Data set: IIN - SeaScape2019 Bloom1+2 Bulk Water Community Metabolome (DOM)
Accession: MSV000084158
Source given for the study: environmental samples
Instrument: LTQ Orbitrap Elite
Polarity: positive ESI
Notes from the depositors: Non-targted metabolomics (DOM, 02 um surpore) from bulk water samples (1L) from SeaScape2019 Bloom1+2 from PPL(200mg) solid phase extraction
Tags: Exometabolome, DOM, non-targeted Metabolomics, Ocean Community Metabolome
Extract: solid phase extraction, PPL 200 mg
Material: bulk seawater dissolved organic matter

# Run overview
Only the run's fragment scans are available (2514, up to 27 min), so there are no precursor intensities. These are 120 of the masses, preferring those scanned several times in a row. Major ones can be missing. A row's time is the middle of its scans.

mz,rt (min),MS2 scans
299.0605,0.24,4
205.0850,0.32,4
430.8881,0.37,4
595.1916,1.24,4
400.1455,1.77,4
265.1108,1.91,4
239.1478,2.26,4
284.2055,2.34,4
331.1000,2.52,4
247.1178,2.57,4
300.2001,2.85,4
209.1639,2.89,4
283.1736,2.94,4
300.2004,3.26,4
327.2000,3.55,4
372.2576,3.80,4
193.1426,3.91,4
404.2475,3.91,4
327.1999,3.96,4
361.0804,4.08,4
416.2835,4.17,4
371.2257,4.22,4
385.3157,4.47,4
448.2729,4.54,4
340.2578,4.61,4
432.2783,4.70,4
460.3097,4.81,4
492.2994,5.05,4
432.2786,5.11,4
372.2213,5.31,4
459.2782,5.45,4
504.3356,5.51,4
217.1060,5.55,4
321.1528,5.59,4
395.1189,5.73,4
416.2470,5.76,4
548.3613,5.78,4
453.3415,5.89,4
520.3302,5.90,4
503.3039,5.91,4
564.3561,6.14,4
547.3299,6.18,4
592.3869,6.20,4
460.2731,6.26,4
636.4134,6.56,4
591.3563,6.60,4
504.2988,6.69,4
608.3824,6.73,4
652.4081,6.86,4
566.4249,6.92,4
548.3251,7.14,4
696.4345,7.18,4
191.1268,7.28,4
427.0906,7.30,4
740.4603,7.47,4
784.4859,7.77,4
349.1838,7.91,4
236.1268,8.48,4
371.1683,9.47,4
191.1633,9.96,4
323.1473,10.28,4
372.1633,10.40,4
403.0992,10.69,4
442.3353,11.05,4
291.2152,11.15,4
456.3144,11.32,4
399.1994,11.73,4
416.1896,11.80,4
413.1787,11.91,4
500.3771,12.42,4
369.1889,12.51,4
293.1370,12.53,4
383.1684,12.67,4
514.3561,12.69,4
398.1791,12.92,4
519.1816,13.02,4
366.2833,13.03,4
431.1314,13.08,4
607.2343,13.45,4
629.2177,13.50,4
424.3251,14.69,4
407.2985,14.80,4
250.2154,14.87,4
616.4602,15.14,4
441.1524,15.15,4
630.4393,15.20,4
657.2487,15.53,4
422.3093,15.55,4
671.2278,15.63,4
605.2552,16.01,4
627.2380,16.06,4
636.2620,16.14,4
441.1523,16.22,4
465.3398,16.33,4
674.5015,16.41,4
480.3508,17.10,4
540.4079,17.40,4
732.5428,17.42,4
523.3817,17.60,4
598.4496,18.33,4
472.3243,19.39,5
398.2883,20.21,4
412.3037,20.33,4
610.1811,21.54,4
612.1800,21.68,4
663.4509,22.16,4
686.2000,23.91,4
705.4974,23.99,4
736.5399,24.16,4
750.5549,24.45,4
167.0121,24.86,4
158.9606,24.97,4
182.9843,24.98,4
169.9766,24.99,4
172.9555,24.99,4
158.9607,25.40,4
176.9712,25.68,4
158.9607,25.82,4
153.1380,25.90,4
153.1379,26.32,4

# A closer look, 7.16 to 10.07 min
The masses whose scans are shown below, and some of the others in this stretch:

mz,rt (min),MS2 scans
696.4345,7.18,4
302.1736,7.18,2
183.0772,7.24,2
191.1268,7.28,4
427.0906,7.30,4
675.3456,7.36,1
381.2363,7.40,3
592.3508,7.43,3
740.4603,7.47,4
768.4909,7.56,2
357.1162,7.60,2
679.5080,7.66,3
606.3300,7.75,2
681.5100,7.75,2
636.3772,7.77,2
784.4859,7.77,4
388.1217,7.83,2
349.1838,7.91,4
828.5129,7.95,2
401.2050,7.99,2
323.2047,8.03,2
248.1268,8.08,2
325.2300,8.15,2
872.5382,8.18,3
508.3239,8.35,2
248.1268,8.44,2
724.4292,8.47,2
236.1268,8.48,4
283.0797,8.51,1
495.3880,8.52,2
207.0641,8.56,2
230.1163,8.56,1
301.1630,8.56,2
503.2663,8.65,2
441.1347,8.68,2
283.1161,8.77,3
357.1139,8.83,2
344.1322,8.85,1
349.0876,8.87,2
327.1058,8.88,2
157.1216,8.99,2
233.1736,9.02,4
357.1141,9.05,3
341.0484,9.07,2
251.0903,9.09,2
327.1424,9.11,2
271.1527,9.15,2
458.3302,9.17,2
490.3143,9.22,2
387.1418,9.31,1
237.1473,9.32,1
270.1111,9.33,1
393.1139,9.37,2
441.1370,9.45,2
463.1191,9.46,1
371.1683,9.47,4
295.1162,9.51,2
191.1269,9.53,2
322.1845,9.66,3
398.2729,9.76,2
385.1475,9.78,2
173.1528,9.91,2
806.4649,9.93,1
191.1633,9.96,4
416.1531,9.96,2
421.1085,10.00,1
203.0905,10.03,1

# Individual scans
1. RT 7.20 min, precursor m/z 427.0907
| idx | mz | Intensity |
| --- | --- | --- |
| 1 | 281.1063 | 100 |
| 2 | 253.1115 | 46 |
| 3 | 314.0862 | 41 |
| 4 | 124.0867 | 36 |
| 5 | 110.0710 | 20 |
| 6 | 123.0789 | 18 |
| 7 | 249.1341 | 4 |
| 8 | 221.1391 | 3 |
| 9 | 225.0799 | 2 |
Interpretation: Small ions: 124.0867 C6H10N3+, 110.0710 C5H8N3+. Possible markers: 110.0710 (histidine immonium). Ranked ion formulas (unconfirmed): C16H19N4O8S+, score 0.09. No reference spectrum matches.

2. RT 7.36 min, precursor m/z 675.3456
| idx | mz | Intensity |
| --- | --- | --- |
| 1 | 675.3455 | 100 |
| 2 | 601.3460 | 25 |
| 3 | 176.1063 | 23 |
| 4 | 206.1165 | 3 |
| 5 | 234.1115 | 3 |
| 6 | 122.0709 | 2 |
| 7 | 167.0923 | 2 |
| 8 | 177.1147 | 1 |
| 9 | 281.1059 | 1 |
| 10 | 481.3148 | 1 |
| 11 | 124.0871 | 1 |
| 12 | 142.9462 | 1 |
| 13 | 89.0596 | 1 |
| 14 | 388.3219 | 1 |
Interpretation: Precursor loses C2H2O3 to 601.3460. Small ions: 167.0923 C7H11N4O+, 122.0709 C6H8N3+. No formula scored well. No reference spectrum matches.

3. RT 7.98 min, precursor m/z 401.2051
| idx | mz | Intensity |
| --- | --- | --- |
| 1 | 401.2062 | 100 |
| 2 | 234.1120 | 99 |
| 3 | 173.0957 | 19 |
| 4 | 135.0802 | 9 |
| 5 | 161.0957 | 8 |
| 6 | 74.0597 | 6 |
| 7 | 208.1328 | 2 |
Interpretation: Ion C22H29N2O5+, likely [M+H]+ of C22H28N2O5; structure open. Confidence 0.88.
Structure candidates for C22H28N2O5 [M+H]+, most likely first:
- 0.20 CC(Cc1ccc(OCC2CNC(=O)O2)cc1)NCC(O)COc1ccccc1 (in silico)
- 0.80 none of these
Assigned peaks:
- 74.0597 C3H8NO+
- 135.0802 C9H11O+
- 161.0957 C11H13O+
- 173.0957 C12H13O+
- 234.1120 C13H16NO3+
- 401.2062 C22H29N2O5+ (precursor)

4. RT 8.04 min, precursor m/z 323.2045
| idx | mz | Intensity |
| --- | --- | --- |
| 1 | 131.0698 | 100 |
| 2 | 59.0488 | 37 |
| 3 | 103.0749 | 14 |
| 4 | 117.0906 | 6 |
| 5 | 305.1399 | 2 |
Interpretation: Ion C15H31O7+, likely [M+H]+ of C15H30O7; structure open. Confidence 0.97. Likely class: Organooxygen compounds.
Structure candidates for C15H30O7 [M+H]+, most likely first:
- 0.16 CC(O)COC(C)COC(C)COC(C)COC(C)C(=O)O (in silico)
- 0.03 CC(O)COC(C)COC(C)COC(C)COCCC(=O)O
- 0.81 none of these
Assigned peaks:
- 59.0488 C3H7O+
- 103.0749 C5H11O2+
- 117.0906 C6H13O2+
- 131.0698 C6H11O3+

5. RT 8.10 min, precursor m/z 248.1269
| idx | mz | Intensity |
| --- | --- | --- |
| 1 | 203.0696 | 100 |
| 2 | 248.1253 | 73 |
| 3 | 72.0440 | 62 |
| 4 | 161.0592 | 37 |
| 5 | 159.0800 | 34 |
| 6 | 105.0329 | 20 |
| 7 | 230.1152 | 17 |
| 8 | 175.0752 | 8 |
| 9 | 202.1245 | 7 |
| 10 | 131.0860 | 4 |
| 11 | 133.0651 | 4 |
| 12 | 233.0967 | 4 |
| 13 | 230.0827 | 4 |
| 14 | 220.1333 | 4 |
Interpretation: Ion C14H18NO3+, likely [M+H]+ of C14H17NO3; structure open. Confidence 0.77.
Assigned peaks:
- 72.0440 C3H6NO+
- 105.0329 C7H5O+
- 131.0860 C10H11+
- 133.0651 C9H9O+
- 159.0800 C11H11O+
- 161.0592 C10H9O2+
- 175.0752 C11H11O2+
- 203.0696 C12H11O3+
- 220.1333 C13H18NO2+
- 248.1253 C14H18NO3+ (precursor)

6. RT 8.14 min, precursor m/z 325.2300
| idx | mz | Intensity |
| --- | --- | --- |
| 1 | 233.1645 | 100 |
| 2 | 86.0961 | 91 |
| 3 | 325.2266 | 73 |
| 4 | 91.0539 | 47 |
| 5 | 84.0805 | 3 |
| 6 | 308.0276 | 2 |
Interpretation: Small ions: 91.0539 C7H7+, 86.0961 C5H12N+. Possible markers: 91.0539 (benzyl or tropylium), 86.0961 (leucine or isoleucine immonium). Ranked ion formulas (unconfirmed): C18H33N2OS+, score 0.09. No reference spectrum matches.

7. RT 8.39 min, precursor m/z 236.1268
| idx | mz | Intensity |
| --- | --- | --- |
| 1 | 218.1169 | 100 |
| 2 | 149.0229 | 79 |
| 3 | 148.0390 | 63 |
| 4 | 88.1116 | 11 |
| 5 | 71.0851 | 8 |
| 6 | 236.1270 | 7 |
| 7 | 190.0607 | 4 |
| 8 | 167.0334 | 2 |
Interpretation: Ion C13H18NO3+, likely [M+H]+ of C13H17NO3; structure open. Confidence 1.00. Likely class: Benzene and substituted derivatives.
Structure candidates for C13H17NO3 [M+H]+, most likely first:
- 0.20 2-(2-methylbutylcarbamoyl)benzoic acid, CCC(C)CNC(=O)c1ccccc1C(=O)O
- 0.05 2-(3-methylbutylcarbamoyl)benzoic acid, CC(C)CCNC(=O)c1ccccc1C(=O)O
- 0.75 none of these
Assigned peaks:
- 71.0851 C5H11+
- 88.1116 C5H14N+
- 148.0390 C8H6NO2+
- 149.0229 C8H5O3+
- 218.1169 C13H16NO2+
- 236.1270 C13H18NO3+ (precursor)

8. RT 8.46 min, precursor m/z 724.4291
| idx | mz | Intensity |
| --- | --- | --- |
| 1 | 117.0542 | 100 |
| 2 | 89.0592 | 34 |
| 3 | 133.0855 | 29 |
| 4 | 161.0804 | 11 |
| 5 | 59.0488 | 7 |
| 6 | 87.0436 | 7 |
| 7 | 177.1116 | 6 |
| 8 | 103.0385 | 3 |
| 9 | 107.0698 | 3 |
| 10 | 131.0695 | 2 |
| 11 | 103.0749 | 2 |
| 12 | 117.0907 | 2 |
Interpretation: Ion C31H66NO17+, likely [M+NH4]+ of C31H62O17; structure open. Confidence 0.96.
Structure candidates for C31H62O17 [M+NH4]+, most likely first:
- 0.44 COC(=O)COCCOCCOCCOCCOCCOCCOCCOCCOCCOCCOCCOCCOCCOCCO
- 0.09 O=C(O)CCOCCOCCOCCOCCOCCOCCOCCOCCOCCOCCOCCOCCOCCOCCO
- 0.47 none of these
Assigned peaks:
- 59.0488 C3H7O+
- 87.0436 C4H7O2+
- 89.0592 C4H9O2+
- 117.0542 C5H9O3+
- 133.0855 C6H13O3+
- 161.0804 C7H13O4+
- 177.1116 C8H17O4+

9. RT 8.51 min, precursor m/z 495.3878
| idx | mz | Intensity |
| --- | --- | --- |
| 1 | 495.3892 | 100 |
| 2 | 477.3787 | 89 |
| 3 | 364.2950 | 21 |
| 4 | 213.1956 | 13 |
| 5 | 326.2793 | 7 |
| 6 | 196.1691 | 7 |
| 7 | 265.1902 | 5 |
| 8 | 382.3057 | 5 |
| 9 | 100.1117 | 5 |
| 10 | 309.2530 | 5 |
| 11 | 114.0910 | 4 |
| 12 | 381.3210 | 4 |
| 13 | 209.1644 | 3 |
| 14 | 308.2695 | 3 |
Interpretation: Ion C27H51N4O4+, likely [M+H]+ of C27H50N4O4; structure open. Confidence 0.90.
Assigned peaks:
- 100.1117 C6H14N+
- 114.0910 C6H12NO+
- 196.1691 C12H22NO+
- 213.1956 C12H25N2O+
- 265.1902 C15H25N2O2+
- 309.2530 C18H33N2O2+
- 326.2793 C18H36N3O2+
- 364.2950 C21H38N3O2+
- 381.3210 C21H41N4O2+
- 382.3057 C21H40N3O3+
- 477.3787 C27H49N4O3+
- 495.3892 C27H51N4O4+ (precursor)

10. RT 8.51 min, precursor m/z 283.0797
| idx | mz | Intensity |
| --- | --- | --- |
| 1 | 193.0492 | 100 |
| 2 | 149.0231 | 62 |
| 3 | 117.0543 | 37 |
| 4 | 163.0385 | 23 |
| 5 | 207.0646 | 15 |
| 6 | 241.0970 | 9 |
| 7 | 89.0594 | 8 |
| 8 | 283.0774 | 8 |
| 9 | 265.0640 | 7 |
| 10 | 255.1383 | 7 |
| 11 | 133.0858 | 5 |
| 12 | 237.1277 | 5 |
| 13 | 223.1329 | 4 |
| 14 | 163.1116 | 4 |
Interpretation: Ion C13H15O7+, likely [M+H]+ of C13H14O7; structure open. Confidence 0.94. Likely class: Benzene and substituted derivatives.
Assigned peaks:
- 89.0594 C4H9O2+
- 117.0543 C5H9O3+
- 149.0231 C8H5O3+
- 163.0385 C9H7O3+
- 193.0492 C10H9O4+
- 207.0646 C11H11O4+
- 283.0774 C13H15O7+ (precursor)

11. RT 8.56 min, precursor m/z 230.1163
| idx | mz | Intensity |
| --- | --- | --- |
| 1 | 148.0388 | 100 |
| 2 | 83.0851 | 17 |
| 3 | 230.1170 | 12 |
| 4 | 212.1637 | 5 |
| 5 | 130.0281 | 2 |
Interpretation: Composition C14H16NO2+; not identified further. Confidence 1.00.
Structure candidates, most likely first:
- 0.46 2-cyclohexylisoindole-1,3-dione, O=C1c2ccccc2C(=O)N1C1CCCCC1 as [M+H]+
- 0.03 2-(cyclohexylcarbamoyl)benzoic acid, O=C(O)c1ccccc1C(=O)NC1CCCCC1 as [M+H-H2O]+
- 0.51 none of these
Assigned peaks:
- 83.0851 C6H11+
- 148.0388 C8H6NO2+
- 230.1170 C14H16NO2+ (precursor)

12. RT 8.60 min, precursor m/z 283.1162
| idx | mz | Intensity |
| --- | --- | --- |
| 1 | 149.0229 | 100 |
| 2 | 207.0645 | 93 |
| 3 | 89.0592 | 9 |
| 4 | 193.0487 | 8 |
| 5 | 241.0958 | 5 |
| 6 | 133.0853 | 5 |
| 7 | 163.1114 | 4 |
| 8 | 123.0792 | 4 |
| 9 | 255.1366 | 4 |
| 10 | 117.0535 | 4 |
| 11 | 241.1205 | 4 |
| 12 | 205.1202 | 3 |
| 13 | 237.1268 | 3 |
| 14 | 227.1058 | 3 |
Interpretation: Ion C14H19O6+, likely [M+H]+ of C14H18O6; structure open. Confidence 0.97.
Structure candidates for C14H18O6 [M+H]+, most likely first:
- 0.29 Bis(2-methoxyethyl) phthalate, COCCOC(=O)c1ccccc1C(=O)OCCOC
- 0.20 bis(2-hydroxypropyl) benzene-1,2-dicarboxylate, CC(O)COC(=O)c1ccccc1C(=O)OCC(C)O
- 0.10 bis(3-hydroxypropyl) benzene-1,2-dicarboxylate, O=C(OCCCO)c1ccccc1C(=O)OCCCO
- 0.41 none of these
Assigned peaks:
- 89.0592 C4H9O2+
- 133.0853 C6H13O3+
- 149.0229 C8H5O3+
- 193.0487 C10H9O4+
- 207.0645 C11H11O4+

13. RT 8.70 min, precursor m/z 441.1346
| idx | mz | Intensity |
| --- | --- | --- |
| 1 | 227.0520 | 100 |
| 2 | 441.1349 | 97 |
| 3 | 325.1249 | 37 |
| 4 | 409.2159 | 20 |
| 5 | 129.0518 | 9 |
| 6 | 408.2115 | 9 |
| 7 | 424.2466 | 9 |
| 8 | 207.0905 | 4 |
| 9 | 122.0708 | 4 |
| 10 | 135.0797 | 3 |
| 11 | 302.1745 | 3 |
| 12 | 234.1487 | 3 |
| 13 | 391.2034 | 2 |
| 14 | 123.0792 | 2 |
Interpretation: Ion C18H26NaO11+, likely [M+Na]+ of C18H26O11; structure open. Another ion of the same compound would help confirm this. Confidence 0.75.
Assigned peaks:
- 129.0518 C4H10NaO3+
- 227.0520 C8H12NaO6+
- 325.1249 C14H22NaO7+
- 441.1349 C18H26NaO11+ (precursor)

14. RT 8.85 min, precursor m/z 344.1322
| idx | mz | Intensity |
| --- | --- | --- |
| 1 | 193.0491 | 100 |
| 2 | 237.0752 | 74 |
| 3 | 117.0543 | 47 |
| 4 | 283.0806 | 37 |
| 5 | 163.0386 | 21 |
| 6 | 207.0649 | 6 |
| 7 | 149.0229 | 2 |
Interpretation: Ion C15H22NO8+, likely [M+NH4]+ of C15H18O8; structure open. Confidence 0.98.
Assigned peaks:
- 117.0543 C5H9O3+
- 163.0386 C9H7O3+
- 193.0491 C10H9O4+
- 207.0649 C11H11O4+
- 237.0752 C12H13O5+
- 283.0806 C13H15O7+

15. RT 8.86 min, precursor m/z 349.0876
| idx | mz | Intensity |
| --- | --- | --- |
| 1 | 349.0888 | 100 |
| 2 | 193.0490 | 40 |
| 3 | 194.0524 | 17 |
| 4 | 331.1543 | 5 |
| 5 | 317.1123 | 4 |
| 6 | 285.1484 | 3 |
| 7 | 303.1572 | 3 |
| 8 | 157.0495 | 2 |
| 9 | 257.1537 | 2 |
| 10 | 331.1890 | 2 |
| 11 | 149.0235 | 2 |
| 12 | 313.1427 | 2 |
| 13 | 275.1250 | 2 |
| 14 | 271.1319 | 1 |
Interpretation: Elutes with scan 14, and the two masses fit one molecule, C15H18O8, as [M+NH4]+ there and [M+Na]+ here. That would make the ion C15H18NaO8+.
Assigned peaks:
- 149.0235 C8H5O3+
- 157.0495 C7H9O4+
- 193.0490 C10H9O4+
- 349.0888 C15H18NaO8+ (precursor)

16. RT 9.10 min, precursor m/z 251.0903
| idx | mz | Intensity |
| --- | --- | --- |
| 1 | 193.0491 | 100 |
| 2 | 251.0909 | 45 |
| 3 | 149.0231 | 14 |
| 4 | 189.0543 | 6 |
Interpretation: Composition C13H15O5+; not identified further. Confidence 0.99.
Assigned peaks:
- 149.0231 C8H5O3+
- 189.0543 C11H9O3+
- 193.0491 C10H9O4+
- 251.0909 C13H15O5+ (precursor)

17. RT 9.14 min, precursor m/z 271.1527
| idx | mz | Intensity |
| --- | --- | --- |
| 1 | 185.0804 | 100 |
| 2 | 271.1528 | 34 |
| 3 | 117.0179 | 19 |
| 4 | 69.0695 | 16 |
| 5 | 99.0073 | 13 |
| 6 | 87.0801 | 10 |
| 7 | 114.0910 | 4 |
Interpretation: Ion formula probably C14H23O5+. Confidence 0.57.
Assigned peaks:
- 69.0695 C5H9+
- 87.0801 C5H11O+
- 99.0073 C4H3O3+
- 117.0179 C4H5O4+
- 185.0804 C9H13O4+
- 271.1528 C14H23O5+ (precursor)

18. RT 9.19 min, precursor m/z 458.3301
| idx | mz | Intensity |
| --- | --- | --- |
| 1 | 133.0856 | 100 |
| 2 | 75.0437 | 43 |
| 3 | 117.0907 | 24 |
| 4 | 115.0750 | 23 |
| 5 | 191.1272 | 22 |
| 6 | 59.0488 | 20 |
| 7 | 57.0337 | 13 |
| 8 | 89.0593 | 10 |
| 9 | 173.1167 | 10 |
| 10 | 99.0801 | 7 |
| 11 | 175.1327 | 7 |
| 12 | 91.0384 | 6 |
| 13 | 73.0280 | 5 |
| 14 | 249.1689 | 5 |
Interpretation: Ion C21H48NO9+, likely [M+NH4]+ of C21H44O9; structure open. Confidence 0.91.
Structure candidates for C21H44O9 [M+NH4]+, most likely first:
- 0.18 CC(O)COC(C)COCC(COCC(C)OCC(C)O)OCC(C)OCC(C)O
- 0.11 CC(CO)OCC(C)OCC(C)OCC(C)OCC(C)OCC(C)OCC(O)CO
- 0.71 none of these
Assigned peaks:
- 57.0337 C3H5O+
- 59.0488 C3H7O+
- 73.0280 C3H5O2+
- 75.0437 C3H7O2+
- 89.0593 C4H9O2+
- 91.0384 C3H7O3+
- 99.0801 C6H11O+
- 115.0750 C6H11O2+
- 117.0907 C6H13O2+
- 133.0856 C6H13O3+
- 173.1167 C9H17O3+
- 175.1327 C9H19O3+
- 191.1272 C9H19O4+
- 249.1689 C12H25O5+

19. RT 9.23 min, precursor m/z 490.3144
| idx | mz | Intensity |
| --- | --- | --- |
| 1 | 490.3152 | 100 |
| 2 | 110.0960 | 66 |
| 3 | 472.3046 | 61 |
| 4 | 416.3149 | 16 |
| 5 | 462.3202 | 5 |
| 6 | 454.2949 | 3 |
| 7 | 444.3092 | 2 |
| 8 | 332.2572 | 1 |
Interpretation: Composition C28H44NO6+; not identified further. Confidence 1.00.
Structure candidates for C28H43NO6 [M+H]+, most likely first:
- 0.14 Borrelidin, CC1CC(C)CC(C)C(O)C(C#N)=CC=CCC(C2CCCC2C(=O)O)OC(=O)CC(O)C(C)C1
- 0.86 none of these
Assigned peaks:
- 110.0960 C7H12N+
- 416.3149 C26H42NO3+
- 454.2949 C28H40NO4+
- 462.3202 C27H44NO5+
- 472.3046 C28H42NO5+
- 490.3152 C28H44NO6+ (precursor)

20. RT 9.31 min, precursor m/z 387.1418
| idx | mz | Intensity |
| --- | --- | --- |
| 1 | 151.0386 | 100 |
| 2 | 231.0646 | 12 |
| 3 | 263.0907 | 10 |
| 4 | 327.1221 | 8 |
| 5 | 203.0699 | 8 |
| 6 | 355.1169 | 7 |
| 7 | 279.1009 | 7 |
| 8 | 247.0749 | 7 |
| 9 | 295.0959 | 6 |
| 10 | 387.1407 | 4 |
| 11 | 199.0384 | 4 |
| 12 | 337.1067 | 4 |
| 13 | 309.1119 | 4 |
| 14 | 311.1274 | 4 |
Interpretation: Composition C21H23O7+; not identified further. Confidence 0.98.
Assigned peaks:
- 151.0386 C8H7O3+
- 203.0699 C12H11O3+
- 231.0646 C13H11O4+
- 263.0907 C14H15O5+
- 279.1009 C18H15O3+
- 295.0959 C18H15O4+
- 327.1221 C19H19O5+
- 355.1169 C20H19O6+
- 387.1407 C21H23O7+ (precursor)

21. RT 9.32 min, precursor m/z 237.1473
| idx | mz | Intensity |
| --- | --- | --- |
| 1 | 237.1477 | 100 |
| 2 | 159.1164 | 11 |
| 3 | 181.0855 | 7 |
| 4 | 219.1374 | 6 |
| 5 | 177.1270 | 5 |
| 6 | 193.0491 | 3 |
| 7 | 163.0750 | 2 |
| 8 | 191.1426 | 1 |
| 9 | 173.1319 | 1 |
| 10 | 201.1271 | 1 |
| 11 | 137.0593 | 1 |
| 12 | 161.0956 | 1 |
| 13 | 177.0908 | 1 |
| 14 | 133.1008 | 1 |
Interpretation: Composition C14H21O3+; not identified further. Confidence 1.00.
Assigned peaks:
- 133.1008 C10H13+
- 137.0593 C8H9O2+
- 159.1164 C12H15+
- 161.0956 C11H13O+
- 163.0750 C10H11O2+
- 173.1319 C13H17+
- 177.0908 C11H13O2+
- 177.1270 C12H17O+
- 181.0855 C10H13O3+
- 191.1426 C13H19O+
- 201.1271 C14H17O+
- 219.1374 C14H19O2+
- 237.1477 C14H21O3+ (precursor)

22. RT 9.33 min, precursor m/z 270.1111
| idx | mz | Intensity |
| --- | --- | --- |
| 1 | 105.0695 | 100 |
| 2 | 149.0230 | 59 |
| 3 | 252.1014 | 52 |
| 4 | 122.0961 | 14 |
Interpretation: Ion C16H16NO3+, likely [M+H]+ of C16H15NO3; structure open. Confidence 1.00.
Structure candidates for C16H15NO3 [M+H]+, most likely first:
- 0.48 N-Phenethyl-phthalamic acid, O=C(O)c1ccccc1C(=O)NCCc1ccccc1
- 0.52 none of these
Assigned peaks:
- 105.0695 C8H9+
- 122.0961 C8H12N+
- 149.0230 C8H5O3+
- 252.1014 C16H14NO2+

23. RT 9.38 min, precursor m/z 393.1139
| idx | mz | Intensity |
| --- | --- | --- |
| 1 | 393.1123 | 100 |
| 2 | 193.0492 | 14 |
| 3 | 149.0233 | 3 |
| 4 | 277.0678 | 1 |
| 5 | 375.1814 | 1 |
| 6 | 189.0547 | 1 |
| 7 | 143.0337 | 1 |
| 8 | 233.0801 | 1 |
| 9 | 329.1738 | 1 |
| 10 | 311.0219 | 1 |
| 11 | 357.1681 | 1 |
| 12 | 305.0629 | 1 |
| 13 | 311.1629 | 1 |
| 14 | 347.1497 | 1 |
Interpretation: Ion C17H22NaO9+, likely [M+Na]+ of C17H22O9; structure open. Confidence 0.91. Likely class: Benzene and substituted derivatives. Another ion of the same compound would help confirm this.
Assigned peaks:
- 143.0337 C6H7O4+
- 149.0233 C8H5O3+
- 189.0547 C11H9O3+
- 193.0492 C10H9O4+
- 233.0801 C13H13O4+
- 277.0678 C12H14NaO6+
- 305.0629 C13H14NaO7+
- 393.1123 C17H22NaO9+ (precursor)

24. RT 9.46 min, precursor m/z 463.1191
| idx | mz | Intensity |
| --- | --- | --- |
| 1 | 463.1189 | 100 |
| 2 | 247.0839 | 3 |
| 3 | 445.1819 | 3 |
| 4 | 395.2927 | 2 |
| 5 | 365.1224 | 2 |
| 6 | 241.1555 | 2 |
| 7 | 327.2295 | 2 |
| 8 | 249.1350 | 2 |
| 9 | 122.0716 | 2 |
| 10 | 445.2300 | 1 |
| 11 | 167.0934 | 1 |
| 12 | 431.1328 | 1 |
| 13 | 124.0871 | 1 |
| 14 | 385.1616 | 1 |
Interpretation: Composition C20H24NaO11+; not identified further. Another ion of the same compound would help confirm this.

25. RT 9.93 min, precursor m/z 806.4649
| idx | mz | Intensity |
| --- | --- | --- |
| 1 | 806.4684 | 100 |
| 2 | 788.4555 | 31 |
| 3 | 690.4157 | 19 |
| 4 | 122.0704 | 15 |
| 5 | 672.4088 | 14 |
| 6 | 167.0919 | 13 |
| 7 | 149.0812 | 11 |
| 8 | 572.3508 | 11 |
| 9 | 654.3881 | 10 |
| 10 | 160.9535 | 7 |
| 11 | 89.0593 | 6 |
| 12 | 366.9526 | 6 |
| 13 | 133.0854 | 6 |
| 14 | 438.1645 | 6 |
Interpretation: Precursor loses H2O to 788.4555. Small ions: 167.0919 C7H11N4O+, 133.0854 C6H13O3+, 89.0593 C4H9O2+. Possible markers: 133.0854 (polyethylene glycol unit), 89.0593 (polyethylene glycol unit). No formula scored well. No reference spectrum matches.

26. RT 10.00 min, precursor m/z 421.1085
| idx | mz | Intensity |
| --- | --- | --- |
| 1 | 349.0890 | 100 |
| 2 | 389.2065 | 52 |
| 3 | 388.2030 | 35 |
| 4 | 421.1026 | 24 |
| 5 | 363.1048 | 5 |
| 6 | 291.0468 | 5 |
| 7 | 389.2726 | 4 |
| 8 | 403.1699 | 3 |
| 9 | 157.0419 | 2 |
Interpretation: Ion C18H22NaO10+, likely [M+Na]+ of C18H22O10; structure open. Another ion of the same compound would help confirm this. Confidence 0.89.
Assigned peaks:
- 291.0468 C12H12NaO7+
- 349.0890 C15H18NaO8+
- 363.1048 C16H20NaO8+

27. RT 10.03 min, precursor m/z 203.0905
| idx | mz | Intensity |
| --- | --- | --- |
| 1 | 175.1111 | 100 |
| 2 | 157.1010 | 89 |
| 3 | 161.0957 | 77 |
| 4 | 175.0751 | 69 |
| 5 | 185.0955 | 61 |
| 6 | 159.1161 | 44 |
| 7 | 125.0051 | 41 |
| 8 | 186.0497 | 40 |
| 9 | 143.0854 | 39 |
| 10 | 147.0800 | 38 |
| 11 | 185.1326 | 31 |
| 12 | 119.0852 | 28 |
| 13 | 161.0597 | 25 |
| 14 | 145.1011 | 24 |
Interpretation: Small ions: 157.1010 C12H13+, 145.1011 C11H13+, 143.0854 C11H11+, 119.0852 C9H11+. No formula scored well. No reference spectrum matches.

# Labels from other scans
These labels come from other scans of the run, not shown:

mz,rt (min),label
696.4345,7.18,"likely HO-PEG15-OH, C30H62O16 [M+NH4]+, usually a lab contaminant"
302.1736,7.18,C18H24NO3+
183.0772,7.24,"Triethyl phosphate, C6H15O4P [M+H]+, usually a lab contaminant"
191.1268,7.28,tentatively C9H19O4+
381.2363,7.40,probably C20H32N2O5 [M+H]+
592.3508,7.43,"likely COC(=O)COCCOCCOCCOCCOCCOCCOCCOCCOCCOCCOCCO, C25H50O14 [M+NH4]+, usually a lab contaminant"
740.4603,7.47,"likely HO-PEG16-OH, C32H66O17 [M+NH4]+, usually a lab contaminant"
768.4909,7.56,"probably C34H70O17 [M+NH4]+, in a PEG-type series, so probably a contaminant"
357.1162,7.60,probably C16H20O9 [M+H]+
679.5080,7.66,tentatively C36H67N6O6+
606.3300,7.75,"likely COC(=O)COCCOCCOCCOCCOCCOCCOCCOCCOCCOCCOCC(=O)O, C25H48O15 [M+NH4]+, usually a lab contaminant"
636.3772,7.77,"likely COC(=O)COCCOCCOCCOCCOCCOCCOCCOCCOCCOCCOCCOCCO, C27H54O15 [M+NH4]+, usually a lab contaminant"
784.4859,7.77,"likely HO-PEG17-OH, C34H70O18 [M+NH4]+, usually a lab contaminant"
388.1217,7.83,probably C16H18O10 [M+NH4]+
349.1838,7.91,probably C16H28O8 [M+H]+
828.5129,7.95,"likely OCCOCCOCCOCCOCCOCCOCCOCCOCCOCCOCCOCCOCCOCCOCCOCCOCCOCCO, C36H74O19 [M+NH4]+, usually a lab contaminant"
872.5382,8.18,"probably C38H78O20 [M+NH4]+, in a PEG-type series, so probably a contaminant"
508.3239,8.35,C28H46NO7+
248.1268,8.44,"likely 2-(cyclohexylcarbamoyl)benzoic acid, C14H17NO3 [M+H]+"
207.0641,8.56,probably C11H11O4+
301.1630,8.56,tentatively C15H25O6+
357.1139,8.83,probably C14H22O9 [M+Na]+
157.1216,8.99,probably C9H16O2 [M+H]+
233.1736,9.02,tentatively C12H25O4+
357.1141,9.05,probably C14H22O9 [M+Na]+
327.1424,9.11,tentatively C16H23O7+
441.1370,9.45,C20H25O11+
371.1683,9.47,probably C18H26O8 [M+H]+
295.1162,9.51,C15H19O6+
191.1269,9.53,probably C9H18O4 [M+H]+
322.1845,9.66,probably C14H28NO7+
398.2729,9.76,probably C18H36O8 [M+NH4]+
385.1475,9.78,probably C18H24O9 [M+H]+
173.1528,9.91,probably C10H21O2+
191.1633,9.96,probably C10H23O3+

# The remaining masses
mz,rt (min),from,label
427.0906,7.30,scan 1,unassigned
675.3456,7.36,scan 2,unassigned
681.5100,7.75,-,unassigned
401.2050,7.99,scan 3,probably C22H28N2O5 [M+H]+
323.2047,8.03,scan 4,probably C15H30O7 [M+H]+
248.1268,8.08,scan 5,probably C14H17NO3 [M+H]+
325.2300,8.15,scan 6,unassigned
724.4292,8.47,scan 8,"probably C31H62O17 [M+NH4]+, in a PEG-type series, so probably a contaminant"
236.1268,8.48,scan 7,probably C13H17NO3 [M+H]+
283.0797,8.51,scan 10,probably C13H14O7 [M+H]+
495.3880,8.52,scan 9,probably C27H50N4O4 [M+H]+
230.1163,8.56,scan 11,C14H16NO2+
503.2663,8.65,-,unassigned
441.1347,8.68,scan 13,probably C18H26O11 [M+Na]+
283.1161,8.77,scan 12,probably C14H18O6 [M+H]+
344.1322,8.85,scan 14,probably C15H18O8 [M+NH4]+
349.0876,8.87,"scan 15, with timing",probably [M+Na]+ of the molecule that gives 344.1322 (C15H18O8)
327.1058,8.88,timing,probably [M+H]+ of the molecule that gives 344.1322 (C15H18O8)
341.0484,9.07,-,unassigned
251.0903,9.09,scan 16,C13H15O5+
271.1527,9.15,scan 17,tentatively C14H23O5+
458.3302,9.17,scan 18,probably C21H44O9 [M+NH4]+
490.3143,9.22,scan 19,C28H44NO6+
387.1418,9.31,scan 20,C21H23O7+
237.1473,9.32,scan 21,C14H21O3+
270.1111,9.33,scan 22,probably C16H15NO3 [M+H]+
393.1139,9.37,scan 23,probably C17H22O9 [M+Na]+
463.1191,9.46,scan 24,probably C20H24NaO11+
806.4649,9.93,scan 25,unassigned
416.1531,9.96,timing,probably [M+NH4]+ of the molecule that gives 421.1085 (C18H22O10)
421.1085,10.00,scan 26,probably C18H22O10 [M+Na]+
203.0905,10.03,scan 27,unassigned

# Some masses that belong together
- At 8.85 min, 3 masses probably come from one molecule, C15H18O8: 344.1322 [M+NH4]+, 327.1058 [M+H]+ and 349.0876 [M+Na]+.
- At 10.00 min, 2 masses probably come from one molecule, C18H22O10: 421.1085 [M+Na]+ and 416.1531 [M+NH4]+.